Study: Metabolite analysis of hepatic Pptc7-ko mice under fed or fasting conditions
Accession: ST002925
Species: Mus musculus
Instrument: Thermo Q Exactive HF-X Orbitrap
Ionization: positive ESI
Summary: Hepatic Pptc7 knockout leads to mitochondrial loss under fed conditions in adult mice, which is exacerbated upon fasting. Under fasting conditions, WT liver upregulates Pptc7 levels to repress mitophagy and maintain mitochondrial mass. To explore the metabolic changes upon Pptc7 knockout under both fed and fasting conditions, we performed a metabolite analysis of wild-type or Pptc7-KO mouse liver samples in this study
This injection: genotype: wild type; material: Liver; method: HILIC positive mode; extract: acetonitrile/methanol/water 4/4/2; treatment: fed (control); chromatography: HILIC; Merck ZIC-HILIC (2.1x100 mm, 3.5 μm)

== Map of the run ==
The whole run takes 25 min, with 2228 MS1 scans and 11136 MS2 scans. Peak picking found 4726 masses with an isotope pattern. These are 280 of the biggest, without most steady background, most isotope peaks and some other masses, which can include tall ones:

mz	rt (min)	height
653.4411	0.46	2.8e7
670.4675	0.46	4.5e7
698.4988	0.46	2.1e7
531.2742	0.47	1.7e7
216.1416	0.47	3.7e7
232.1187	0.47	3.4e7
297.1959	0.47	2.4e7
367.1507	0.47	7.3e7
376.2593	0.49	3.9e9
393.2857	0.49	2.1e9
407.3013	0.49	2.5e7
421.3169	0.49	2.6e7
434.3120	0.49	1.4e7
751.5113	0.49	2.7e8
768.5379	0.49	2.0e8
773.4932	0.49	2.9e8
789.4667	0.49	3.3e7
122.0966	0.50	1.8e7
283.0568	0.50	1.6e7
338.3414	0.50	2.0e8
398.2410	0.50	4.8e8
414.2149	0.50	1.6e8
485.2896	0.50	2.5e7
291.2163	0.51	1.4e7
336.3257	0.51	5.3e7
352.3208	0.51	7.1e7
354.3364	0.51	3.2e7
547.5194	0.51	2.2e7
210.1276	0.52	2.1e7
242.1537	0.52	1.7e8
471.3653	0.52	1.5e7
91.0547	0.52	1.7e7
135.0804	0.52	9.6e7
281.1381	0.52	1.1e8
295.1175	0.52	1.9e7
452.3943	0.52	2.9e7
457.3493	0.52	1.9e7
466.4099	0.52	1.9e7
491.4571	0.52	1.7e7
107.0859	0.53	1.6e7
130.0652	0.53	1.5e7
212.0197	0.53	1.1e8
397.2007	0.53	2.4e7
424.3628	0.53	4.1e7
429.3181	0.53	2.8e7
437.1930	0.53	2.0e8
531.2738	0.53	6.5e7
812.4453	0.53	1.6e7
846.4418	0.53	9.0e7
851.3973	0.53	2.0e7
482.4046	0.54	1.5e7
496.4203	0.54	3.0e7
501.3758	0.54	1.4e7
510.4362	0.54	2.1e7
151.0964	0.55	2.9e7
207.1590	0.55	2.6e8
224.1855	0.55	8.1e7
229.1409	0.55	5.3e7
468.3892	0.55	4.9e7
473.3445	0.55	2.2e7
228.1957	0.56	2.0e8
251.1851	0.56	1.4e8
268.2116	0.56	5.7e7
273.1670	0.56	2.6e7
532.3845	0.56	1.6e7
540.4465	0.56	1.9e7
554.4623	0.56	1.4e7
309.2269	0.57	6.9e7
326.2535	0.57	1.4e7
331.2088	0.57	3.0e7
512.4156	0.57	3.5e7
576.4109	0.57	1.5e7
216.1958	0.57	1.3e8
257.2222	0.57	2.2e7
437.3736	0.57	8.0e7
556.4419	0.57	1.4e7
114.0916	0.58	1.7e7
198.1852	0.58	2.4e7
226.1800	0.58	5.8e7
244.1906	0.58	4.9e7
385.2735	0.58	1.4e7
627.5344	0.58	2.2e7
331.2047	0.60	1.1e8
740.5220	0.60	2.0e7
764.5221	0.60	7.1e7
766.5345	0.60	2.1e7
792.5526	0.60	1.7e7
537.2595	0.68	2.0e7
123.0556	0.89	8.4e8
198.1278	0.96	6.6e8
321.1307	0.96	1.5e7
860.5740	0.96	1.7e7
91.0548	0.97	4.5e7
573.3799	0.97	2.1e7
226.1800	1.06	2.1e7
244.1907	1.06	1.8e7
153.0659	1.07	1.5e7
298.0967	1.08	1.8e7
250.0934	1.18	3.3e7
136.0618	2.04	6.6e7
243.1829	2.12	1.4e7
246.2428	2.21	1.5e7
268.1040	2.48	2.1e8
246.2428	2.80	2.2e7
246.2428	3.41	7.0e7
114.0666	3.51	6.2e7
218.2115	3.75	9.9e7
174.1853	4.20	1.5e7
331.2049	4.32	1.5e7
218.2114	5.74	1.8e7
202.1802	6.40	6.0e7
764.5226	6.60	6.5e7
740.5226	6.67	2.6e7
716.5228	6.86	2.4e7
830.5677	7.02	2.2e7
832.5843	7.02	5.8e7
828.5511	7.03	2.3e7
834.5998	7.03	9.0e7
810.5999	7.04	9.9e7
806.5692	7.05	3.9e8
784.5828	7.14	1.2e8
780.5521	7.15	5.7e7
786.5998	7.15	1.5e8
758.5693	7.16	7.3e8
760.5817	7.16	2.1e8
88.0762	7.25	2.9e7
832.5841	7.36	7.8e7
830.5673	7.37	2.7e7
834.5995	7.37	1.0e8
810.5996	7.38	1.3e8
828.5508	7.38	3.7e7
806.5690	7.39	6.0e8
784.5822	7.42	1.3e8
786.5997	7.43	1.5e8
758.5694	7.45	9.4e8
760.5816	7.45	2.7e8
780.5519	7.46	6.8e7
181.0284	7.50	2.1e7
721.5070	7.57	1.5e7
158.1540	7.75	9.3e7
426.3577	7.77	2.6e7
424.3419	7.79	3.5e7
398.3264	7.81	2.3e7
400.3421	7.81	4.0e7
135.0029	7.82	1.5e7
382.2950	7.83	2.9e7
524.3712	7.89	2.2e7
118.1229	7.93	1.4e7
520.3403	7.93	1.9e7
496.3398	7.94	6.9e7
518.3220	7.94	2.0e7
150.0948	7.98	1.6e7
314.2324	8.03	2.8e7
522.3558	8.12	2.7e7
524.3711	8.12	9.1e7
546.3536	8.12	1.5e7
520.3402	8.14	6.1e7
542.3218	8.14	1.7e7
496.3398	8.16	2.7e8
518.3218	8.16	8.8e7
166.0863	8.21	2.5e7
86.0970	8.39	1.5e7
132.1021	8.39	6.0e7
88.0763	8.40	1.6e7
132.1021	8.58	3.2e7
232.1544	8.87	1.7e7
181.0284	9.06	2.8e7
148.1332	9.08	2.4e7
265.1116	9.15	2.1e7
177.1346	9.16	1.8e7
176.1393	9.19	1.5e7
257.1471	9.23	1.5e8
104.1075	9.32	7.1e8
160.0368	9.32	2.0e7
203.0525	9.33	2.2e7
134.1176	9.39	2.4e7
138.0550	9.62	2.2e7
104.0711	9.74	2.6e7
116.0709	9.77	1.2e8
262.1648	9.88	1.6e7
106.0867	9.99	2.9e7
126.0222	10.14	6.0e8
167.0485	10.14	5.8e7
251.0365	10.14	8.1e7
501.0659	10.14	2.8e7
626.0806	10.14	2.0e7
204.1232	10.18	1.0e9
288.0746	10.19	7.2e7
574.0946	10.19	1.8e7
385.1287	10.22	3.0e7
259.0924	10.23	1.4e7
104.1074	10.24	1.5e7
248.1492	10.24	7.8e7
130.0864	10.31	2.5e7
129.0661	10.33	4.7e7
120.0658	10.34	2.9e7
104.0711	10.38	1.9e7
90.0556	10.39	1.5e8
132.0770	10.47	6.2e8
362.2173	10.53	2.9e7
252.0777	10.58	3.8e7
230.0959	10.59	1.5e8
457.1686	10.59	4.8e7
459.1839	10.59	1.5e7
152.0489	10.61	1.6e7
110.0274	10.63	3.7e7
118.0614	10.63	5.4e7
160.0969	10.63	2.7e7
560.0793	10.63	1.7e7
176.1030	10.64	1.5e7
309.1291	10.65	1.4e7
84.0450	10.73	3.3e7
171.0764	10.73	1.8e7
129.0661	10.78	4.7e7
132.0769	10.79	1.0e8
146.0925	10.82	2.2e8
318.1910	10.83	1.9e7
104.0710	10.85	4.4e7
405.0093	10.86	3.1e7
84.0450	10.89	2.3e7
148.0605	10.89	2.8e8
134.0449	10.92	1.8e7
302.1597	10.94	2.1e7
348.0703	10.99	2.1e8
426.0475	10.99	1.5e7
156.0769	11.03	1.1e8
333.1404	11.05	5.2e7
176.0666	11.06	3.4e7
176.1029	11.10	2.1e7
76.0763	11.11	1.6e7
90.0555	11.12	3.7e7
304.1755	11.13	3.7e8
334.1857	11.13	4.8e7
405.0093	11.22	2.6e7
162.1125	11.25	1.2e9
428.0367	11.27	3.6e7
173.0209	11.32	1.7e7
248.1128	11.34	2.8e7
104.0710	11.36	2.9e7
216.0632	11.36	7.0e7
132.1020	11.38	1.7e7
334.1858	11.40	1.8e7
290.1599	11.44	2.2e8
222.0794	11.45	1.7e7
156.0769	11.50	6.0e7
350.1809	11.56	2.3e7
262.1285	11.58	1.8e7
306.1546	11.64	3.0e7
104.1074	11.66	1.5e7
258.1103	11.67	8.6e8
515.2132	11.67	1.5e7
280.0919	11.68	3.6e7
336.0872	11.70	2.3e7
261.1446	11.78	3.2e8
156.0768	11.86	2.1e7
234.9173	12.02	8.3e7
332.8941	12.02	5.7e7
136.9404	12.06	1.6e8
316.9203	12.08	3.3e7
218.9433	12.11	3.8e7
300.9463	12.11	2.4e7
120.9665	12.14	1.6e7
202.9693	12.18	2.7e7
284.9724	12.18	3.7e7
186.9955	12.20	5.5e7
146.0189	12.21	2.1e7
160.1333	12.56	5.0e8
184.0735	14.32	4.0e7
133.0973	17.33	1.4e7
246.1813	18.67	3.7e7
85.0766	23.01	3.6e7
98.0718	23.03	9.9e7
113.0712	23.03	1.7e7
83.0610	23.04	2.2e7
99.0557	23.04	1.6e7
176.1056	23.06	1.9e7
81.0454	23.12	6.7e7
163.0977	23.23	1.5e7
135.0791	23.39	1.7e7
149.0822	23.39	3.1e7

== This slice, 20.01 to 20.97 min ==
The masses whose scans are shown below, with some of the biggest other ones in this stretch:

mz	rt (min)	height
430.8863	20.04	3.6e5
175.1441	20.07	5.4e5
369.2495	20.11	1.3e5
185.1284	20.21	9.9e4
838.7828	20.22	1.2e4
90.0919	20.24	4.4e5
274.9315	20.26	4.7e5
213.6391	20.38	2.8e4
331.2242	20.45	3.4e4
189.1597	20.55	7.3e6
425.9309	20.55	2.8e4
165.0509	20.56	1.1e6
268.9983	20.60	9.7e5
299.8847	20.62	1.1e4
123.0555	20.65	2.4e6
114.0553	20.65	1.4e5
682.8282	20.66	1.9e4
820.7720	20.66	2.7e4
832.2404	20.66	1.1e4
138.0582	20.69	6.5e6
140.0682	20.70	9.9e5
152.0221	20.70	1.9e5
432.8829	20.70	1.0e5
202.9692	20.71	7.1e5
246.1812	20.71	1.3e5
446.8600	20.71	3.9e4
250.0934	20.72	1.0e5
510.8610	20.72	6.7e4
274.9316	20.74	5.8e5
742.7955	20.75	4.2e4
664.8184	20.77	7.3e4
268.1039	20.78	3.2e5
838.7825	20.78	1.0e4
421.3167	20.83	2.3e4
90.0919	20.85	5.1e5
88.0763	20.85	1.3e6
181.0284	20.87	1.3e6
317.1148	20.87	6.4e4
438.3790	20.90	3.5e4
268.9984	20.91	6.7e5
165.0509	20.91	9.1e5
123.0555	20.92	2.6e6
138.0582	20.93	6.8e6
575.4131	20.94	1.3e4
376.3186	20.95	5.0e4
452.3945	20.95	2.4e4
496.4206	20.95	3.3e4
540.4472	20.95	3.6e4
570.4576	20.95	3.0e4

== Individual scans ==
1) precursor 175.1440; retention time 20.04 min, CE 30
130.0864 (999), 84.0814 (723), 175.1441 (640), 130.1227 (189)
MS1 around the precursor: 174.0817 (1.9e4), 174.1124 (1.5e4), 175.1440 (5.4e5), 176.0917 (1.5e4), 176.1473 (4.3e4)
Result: Likely formula C8H18N2O2 ([M+H]+, ion C8H19N2O2+). (p = 0.81). Class: Carboxylic acids and derivatives.
Ranked candidates for C8H18N2O2 [M+H]+:
  N6,N6-Dimethyllysine, CN(C)CCCCC(N)C(=O)O 38%
  2-amino-6-(ethylamino)hexanoic acid, CCNCCCCC(N)C(=O)O 5%
  none of these 57%
Peak formulas, by exact mass:
  175.1441: C8H19N2O2+ (precursor)
  130.1227: C7H16NO+ (loss of CH3NO)
  130.0864: C6H12NO2+ (loss of C2H7N)
  84.0814: C5H10N+ (loss of C3H9NO2)

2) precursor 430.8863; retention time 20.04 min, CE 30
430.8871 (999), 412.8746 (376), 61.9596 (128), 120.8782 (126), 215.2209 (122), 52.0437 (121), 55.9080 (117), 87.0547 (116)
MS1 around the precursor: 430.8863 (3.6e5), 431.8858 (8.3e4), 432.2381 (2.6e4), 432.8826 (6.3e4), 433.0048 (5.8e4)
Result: Reads as inorganic or metal-containing ion. (p = 0.65)

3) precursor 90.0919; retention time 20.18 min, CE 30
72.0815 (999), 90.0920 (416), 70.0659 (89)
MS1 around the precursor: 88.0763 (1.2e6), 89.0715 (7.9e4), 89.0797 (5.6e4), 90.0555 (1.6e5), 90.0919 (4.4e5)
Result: Neutral losses: H2O to 72.0815. Small ions: 72.0815 C4H10N+.

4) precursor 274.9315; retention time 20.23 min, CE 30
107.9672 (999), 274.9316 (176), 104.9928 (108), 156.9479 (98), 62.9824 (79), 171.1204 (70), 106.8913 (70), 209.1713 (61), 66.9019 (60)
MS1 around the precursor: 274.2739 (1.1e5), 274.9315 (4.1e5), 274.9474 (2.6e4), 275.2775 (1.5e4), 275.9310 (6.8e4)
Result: Reads as inorganic or metal-containing ion. A better scan would help confirm this. (p = 0.78)

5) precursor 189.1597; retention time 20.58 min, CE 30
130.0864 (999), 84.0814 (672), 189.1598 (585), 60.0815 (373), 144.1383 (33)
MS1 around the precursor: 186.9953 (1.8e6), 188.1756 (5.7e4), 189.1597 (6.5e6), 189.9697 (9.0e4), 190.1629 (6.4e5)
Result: Composition C9H21N2O2+; not identified further. (p = 1.00). Class: Carboxylic acids and derivatives.
Peak formulas, by exact mass:
  189.1598: C9H21N2O2+ (precursor)
  130.0864: C6H12NO2+ (loss of C3H9N)
  84.0814: C5H10N+
  60.0815: C3H10N+

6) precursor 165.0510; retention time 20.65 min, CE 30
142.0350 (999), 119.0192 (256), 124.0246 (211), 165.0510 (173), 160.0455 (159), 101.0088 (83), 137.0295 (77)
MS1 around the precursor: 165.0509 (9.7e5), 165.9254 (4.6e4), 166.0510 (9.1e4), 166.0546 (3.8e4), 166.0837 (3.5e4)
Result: Likely magnesium adduct ion: MgC6H9N2O2+. (p = 0.94)

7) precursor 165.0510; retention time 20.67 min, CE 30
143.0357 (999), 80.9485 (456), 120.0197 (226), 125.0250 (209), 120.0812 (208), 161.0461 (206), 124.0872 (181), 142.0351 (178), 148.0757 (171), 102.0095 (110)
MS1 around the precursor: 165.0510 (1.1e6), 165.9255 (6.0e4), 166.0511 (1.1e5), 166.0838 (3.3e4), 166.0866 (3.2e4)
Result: Likely magnesium adduct ion: MgC6H9N2O2+. A better scan would help confirm this. (p = 0.92)

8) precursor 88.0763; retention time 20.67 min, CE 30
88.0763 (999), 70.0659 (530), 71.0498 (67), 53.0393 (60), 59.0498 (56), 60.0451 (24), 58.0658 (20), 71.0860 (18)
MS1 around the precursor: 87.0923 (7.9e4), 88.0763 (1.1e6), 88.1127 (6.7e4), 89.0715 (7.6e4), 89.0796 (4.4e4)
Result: Likely formula C4H9NO ([M+H]+, ion C4H10NO+). (p = 0.87).
Ranked candidates for C4H9NO [M+H]+:
  3-aminobut-3-en-2-ol, C=C(N)C(C)O 12%
  1-aminobut-3-en-1-ol, C=CCC(N)O 4%
  2-methylazetidin-2-ol, CC1(O)CCN1 4%
  none of these 80%
Peak formulas, by exact mass:
  88.0763: C4H10NO+ (precursor)
  71.0498: C4H7O+ (loss of NH3)
  70.0659: C4H8N+ (loss of H2O)
  60.0451: C2H6NO+ (loss of C2H4)
  59.0498: C3H7O+ (loss of CH3N)
  53.0393: C4H5+ (loss of H2O + NH3)

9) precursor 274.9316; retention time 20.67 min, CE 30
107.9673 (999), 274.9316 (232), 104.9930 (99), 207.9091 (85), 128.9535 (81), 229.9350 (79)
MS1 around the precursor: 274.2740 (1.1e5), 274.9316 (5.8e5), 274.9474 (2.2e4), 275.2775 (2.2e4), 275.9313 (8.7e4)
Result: Reads as inorganic or metal-containing ion. A better scan would help confirm this. (p = 0.78)

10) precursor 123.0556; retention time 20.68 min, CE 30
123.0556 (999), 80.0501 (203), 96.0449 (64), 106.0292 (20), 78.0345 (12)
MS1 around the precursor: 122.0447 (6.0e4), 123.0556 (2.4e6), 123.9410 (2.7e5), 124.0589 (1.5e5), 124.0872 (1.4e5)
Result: [M+H]+ of C6H6N2O; best candidate, uncertain: Nicotinamide, NC(=O)c1cccnc1. (p = 0.65). Class: Pyridines and derivatives.
Ranked candidates for C6H6N2O [M+H]+:
  Nicotinamide, NC(=O)c1cccnc1 65%
  none of these 35%
Peak formulas, by exact mass:
  123.0556: C6H7N2O+ (precursor)
  106.0292: C6H4NO+ (loss of NH3)
  96.0449: C5H6NO+ (loss of HCN)
  80.0501: C5H6N+ (loss of HNCO)
  78.0345: C5H4N+ (loss of CH3NO)

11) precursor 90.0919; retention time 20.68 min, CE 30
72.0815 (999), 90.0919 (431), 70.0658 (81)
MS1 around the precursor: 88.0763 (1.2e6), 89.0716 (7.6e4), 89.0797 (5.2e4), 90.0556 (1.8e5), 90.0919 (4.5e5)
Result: Neutral losses: H2O to 72.0815. Small ions: 72.0815 C4H10N+.

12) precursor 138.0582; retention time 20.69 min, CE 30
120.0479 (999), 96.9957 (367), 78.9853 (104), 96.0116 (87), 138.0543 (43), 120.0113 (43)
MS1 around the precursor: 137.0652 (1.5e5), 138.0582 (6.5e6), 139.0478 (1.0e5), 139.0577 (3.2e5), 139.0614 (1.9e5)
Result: Neutral losses: H2O to 120.0479, C3H9N to 78.9853.

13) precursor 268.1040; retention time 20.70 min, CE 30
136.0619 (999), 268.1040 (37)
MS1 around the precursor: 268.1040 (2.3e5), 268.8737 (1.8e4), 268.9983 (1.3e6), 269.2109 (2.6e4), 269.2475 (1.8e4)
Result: Composition C10H14N5O4+; not identified further. (p = 0.95).
Ranked candidates for C10H13N5O4 [M+H]+:
  2-(hydroxymethyl)-5-(2-imino-1H-purin-9-yl)oxolane-3,4-diol, N=c1nc2c(c[nH]1)ncn2C1OC(CO)C(O)C1O 22%
  Adenosine, Nc1ncnc2c1ncn2C1OC(CO)C(O)C1O 8%
  2-(6-aminopurin-9-yl)-5-methoxyoxolane-3,4-diol, COC1OC(n2cnc3c(N)ncnc32)C(O)C1O 7%
  Nc1nncc2c1ncn2C1OC(CO)C(O)C1O 5%
  2-(hydroxymethyl)-5-(6-imino-7H-purin-1-yl)oxolane-3,4-diol, N=c1c2[nH]cnc2ncn1C1OC(CO)C(O)C1O 3%
  none of these 55%
Peak formulas, by exact mass:
  268.1040: C10H14N5O4+ (precursor)
  136.0619: C5H6N5+

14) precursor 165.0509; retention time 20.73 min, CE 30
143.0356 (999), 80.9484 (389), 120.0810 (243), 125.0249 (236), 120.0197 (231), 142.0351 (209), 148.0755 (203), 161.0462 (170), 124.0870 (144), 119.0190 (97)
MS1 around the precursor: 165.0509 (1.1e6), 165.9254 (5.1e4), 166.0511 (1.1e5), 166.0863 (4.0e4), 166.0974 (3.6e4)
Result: Likely magnesium adduct ion: MgC6H9N2O2+. A better scan would help confirm this. (p = 0.92)

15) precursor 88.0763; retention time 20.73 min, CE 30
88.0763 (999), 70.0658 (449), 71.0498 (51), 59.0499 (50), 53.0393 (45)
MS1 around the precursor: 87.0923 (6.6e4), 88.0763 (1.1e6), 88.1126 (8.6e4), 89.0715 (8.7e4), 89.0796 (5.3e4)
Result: Likely formula C4H9NO ([M+H]+, ion C4H10NO+). (p = 0.87).
Ranked candidates for C4H9NO [M+H]+:
  3-aminobut-3-en-2-ol, C=C(N)C(C)O 12%
  1-aminobut-3-en-1-ol, C=CCC(N)O 4%
  2-methylazetidin-2-ol, CC1(O)CCN1 4%
  none of these 80%
Peak formulas, by exact mass:
  88.0763: C4H10NO+ (precursor)
  71.0498: C4H7O+ (loss of NH3)
  70.0658: C4H8N+ (loss of H2O)
  59.0499: C3H7O+ (loss of CH3N)
  53.0393: C4H5+ (loss of H2O + NH3)

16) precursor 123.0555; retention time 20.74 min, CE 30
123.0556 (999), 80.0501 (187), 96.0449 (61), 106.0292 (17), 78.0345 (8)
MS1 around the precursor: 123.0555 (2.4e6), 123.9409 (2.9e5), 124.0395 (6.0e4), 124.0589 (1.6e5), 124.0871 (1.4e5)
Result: [M+H]+ of C6H6N2O; best candidate, uncertain: Nicotinamide, NC(=O)c1cccnc1. (p = 0.65). Class: Pyridines and derivatives.
Ranked candidates for C6H6N2O [M+H]+:
  Nicotinamide, NC(=O)c1cccnc1 65%
  none of these 35%
Peak formulas, by exact mass:
  123.0556: C6H7N2O+ (precursor)
  106.0292: C6H4NO+ (loss of NH3)
  96.0449: C5H6NO+ (loss of HCN)
  80.0501: C5H6N+ (loss of HNCO)
  78.0345: C5H4N+ (loss of CH3NO)

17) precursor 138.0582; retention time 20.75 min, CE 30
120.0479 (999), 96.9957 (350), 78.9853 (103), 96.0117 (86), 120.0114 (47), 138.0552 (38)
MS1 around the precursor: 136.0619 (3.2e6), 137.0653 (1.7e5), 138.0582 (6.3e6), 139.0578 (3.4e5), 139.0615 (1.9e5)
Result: Neutral losses: H2O to 120.0479, C3H9N to 78.9853.

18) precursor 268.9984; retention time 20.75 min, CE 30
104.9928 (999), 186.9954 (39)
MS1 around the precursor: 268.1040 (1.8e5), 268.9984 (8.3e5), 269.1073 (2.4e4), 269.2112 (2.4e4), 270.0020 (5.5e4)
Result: Likely salt cluster ion: C6H9O6Na4+. (p = 0.97)

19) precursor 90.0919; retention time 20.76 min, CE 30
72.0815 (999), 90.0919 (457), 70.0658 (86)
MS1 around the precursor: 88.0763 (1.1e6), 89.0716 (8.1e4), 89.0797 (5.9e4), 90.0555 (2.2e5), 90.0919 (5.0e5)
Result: Likely formula C4H11NO ([M+H]+, ion C4H12NO+). (p = 0.82).
Ranked candidates for C4H11NO [M+H]+:
  Dimethylethanolamine, CN(C)CCO 48%
  2-(ethylamino)ethanol, CCNCCO 4%
  none of these 48%
Peak formulas, by exact mass:
  90.0919: C4H12NO+ (precursor)
  72.0815: C4H10N+ (loss of H2O)

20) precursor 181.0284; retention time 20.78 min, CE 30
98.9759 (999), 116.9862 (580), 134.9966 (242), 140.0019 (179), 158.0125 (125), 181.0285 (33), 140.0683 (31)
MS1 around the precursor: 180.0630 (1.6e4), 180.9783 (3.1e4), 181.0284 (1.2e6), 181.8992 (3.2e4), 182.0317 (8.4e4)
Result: Likely calcium adduct ion: CaC6H9N2O2+. (p = 0.89)

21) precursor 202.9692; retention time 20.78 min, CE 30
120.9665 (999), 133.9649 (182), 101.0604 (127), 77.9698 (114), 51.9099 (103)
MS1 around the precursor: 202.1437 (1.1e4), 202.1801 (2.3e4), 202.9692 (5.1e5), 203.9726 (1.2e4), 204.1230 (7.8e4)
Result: Reads as inorganic or metal-containing ion. (p = 0.65)

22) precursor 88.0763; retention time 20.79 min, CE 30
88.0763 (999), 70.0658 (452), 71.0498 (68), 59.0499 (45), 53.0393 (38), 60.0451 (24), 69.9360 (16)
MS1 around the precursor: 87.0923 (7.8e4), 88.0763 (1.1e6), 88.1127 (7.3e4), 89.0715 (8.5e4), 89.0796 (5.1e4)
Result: Likely formula C4H9NO ([M+H]+, ion C4H10NO+). (p = 0.87).
Ranked candidates for C4H9NO [M+H]+:
  3-aminobut-3-en-2-ol, C=C(N)C(C)O 12%
  1-aminobut-3-en-1-ol, C=CCC(N)O 4%
  2-methylazetidin-2-ol, CC1(O)CCN1 4%
  none of these 80%
Peak formulas, by exact mass:
  88.0763: C4H10NO+ (precursor)
  71.0498: C4H7O+ (loss of NH3)
  70.0658: C4H8N+ (loss of H2O)
  60.0451: C2H6NO+ (loss of C2H4)
  59.0499: C3H7O+ (loss of CH3N)
  53.0393: C4H5+ (loss of H2O + NH3)

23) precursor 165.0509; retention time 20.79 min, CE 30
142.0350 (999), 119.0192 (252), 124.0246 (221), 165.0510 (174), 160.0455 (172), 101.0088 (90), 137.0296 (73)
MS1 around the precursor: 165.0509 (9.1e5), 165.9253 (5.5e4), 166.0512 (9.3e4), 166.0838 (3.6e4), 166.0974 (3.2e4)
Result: Likely magnesium adduct ion: MgC6H9N2O2+. (p = 0.94)

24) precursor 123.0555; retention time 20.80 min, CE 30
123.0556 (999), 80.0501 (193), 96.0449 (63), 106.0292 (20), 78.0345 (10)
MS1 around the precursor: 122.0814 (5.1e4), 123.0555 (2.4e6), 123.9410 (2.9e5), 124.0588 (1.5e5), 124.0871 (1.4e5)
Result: [M+H]+ of C6H6N2O; best candidate, uncertain: Nicotinamide, NC(=O)c1cccnc1. (p = 0.65). Class: Pyridines and derivatives.
Ranked candidates for C6H6N2O [M+H]+:
  Nicotinamide, NC(=O)c1cccnc1 65%
  none of these 35%
Peak formulas, by exact mass:
  123.0556: C6H7N2O+ (precursor)
  106.0292: C6H4NO+ (loss of NH3)
  96.0449: C5H6NO+ (loss of HCN)
  80.0501: C5H6N+ (loss of HNCO)
  78.0345: C5H4N+ (loss of CH3NO)

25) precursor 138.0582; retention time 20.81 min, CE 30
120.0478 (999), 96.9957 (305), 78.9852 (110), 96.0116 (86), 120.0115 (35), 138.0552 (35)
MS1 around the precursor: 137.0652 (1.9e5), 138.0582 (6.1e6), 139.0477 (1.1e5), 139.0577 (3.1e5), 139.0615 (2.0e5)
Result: Neutral losses: H2O to 120.0478, C3H9N to 78.9852.

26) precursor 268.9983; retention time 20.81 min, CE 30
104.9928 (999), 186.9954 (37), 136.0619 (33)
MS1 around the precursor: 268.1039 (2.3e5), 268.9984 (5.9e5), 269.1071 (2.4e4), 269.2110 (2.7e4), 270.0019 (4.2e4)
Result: Likely salt cluster ion: C6H9O6Na4+. (p = 0.97)

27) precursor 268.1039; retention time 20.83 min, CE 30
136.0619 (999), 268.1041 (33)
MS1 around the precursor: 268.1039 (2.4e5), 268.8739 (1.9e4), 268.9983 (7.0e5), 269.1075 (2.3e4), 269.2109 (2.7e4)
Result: Composition C10H14N5O4+; not identified further. (p = 0.94).
Ranked candidates for C10H13N5O4 [M+H]+:
  2-(hydroxymethyl)-5-(2-imino-1H-purin-9-yl)oxolane-3,4-diol, N=c1nc2c(c[nH]1)ncn2C1OC(CO)C(O)C1O 12%
  Adenosine, Nc1ncnc2c1ncn2C1OC(CO)C(O)C1O 8%
  Nc1nncc2c1ncn2C1OC(CO)C(O)C1O 5%
  2-(6-aminopurin-9-yl)-5-methoxyoxolane-3,4-diol, COC1OC(n2cnc3c(N)ncnc32)C(O)C1O 4%
  none of these 71%
Peak formulas, by exact mass:
  268.1041: C10H14N5O4+ (precursor)
  136.0619: C5H6N5+

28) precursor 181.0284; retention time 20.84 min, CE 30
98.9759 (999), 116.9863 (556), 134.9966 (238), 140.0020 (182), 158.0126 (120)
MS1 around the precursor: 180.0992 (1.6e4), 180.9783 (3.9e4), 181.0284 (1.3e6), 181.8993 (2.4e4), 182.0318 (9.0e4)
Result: Likely calcium adduct ion: CaC6H9N2O2+. (p = 0.89)

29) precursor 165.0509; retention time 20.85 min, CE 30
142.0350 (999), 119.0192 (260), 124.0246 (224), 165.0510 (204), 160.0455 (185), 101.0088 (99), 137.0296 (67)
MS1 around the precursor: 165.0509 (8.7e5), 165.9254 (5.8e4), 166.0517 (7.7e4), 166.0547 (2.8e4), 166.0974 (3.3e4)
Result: Likely magnesium adduct ion: MgC6H9N2O2+. (p = 0.94)

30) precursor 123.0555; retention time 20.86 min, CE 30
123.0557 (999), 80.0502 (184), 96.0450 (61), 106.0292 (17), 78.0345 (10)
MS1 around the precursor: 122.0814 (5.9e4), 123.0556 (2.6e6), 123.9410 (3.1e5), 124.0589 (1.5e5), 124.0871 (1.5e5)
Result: [M+H]+ of C6H6N2O; best candidate, uncertain: Nicotinamide, NC(=O)c1cccnc1. (p = 0.65). Class: Pyridines and derivatives.
Ranked candidates for C6H6N2O [M+H]+:
  Nicotinamide, NC(=O)c1cccnc1 65%
  none of these 35%
Peak formulas, by exact mass:
  123.0557: C6H7N2O+ (precursor)
  106.0292: C6H4NO+ (loss of NH3)
  96.0450: C5H6NO+ (loss of HCN)
  80.0502: C5H6N+ (loss of HNCO)
  78.0345: C5H4N+ (loss of CH3NO)

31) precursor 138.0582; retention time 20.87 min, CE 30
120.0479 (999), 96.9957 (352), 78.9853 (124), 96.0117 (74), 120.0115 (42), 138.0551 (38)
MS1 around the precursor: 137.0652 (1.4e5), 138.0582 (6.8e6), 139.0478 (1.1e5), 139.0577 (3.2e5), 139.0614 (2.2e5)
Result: Neutral losses: H2O to 120.0479, C3H9N to 78.9853.

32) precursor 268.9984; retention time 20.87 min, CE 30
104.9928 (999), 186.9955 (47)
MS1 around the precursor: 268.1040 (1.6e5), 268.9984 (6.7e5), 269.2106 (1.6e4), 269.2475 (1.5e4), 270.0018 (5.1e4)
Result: Likely salt cluster ion: C6H9O6Na4+. (p = 0.97)

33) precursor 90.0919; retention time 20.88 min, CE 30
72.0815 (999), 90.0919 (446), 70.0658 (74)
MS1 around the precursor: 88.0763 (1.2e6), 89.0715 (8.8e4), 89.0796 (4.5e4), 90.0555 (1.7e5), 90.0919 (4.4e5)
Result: Neutral losses: H2O to 72.0815. Small ions: 72.0815 C4H10N+.

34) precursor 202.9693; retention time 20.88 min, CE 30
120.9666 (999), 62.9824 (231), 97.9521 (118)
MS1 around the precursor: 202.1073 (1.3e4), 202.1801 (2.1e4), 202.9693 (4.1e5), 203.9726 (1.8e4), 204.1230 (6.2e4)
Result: Likely salt cluster ion: C2H6O6PNa2+. (p = 0.97)

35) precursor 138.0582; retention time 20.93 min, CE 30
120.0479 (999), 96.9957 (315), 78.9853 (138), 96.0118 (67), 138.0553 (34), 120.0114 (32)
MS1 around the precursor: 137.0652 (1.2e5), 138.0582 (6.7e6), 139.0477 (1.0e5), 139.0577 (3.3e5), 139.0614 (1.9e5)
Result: Neutral losses: H2O to 120.0479, C3H9N to 78.9853.

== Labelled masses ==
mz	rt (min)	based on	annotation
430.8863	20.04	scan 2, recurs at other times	probably an inorganic or metal-containing ion (perhaps background, or a peak's tail)
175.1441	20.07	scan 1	probably C8H18N2O2 [M+H]+
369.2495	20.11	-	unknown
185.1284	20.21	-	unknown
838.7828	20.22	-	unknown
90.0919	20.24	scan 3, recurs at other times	unknown (perhaps background, or a peak's tail)
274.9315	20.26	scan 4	probably an inorganic or metal-containing ion
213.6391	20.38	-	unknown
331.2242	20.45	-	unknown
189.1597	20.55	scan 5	C9H21N2O2+
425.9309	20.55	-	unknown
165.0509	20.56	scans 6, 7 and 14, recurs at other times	probably a magnesium adduct ion (perhaps background, or a peak's tail)
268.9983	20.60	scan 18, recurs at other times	probably a salt cluster ion (perhaps background, or a peak's tail)
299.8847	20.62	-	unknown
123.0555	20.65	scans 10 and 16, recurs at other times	tentatively Nicotinamide, C6H6N2O [M+H]+ (perhaps background, or a peak's tail)
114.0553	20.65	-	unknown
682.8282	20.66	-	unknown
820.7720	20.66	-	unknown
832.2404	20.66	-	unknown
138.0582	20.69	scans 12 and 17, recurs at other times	unknown (perhaps background, or a peak's tail)
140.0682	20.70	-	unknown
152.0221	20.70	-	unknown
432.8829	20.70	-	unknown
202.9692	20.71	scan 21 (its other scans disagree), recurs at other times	probably an inorganic or metal-containing ion (perhaps background, or a peak's tail)
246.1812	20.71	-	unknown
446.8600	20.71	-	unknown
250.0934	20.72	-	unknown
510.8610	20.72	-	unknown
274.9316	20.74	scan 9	probably an inorganic or metal-containing ion
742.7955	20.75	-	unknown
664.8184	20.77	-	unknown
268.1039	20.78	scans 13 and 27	C10H14N5O4+
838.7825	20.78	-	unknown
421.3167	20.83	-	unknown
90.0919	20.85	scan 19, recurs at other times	probably C4H11NO [M+H]+ (perhaps background, or a peak's tail)
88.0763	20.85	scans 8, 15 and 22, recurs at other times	probably C4H9NO [M+H]+ (perhaps background, or a peak's tail)
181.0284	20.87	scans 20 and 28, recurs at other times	probably a calcium adduct ion (perhaps background, or a peak's tail)
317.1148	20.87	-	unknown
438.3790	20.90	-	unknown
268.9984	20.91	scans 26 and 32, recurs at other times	probably a salt cluster ion (perhaps background, or a peak's tail)
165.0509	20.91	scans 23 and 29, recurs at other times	probably a magnesium adduct ion (perhaps background, or a peak's tail)
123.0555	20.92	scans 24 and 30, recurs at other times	tentatively Nicotinamide, C6H6N2O [M+H]+ (perhaps background, or a peak's tail)
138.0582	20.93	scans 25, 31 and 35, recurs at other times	unknown (perhaps background, or a peak's tail)
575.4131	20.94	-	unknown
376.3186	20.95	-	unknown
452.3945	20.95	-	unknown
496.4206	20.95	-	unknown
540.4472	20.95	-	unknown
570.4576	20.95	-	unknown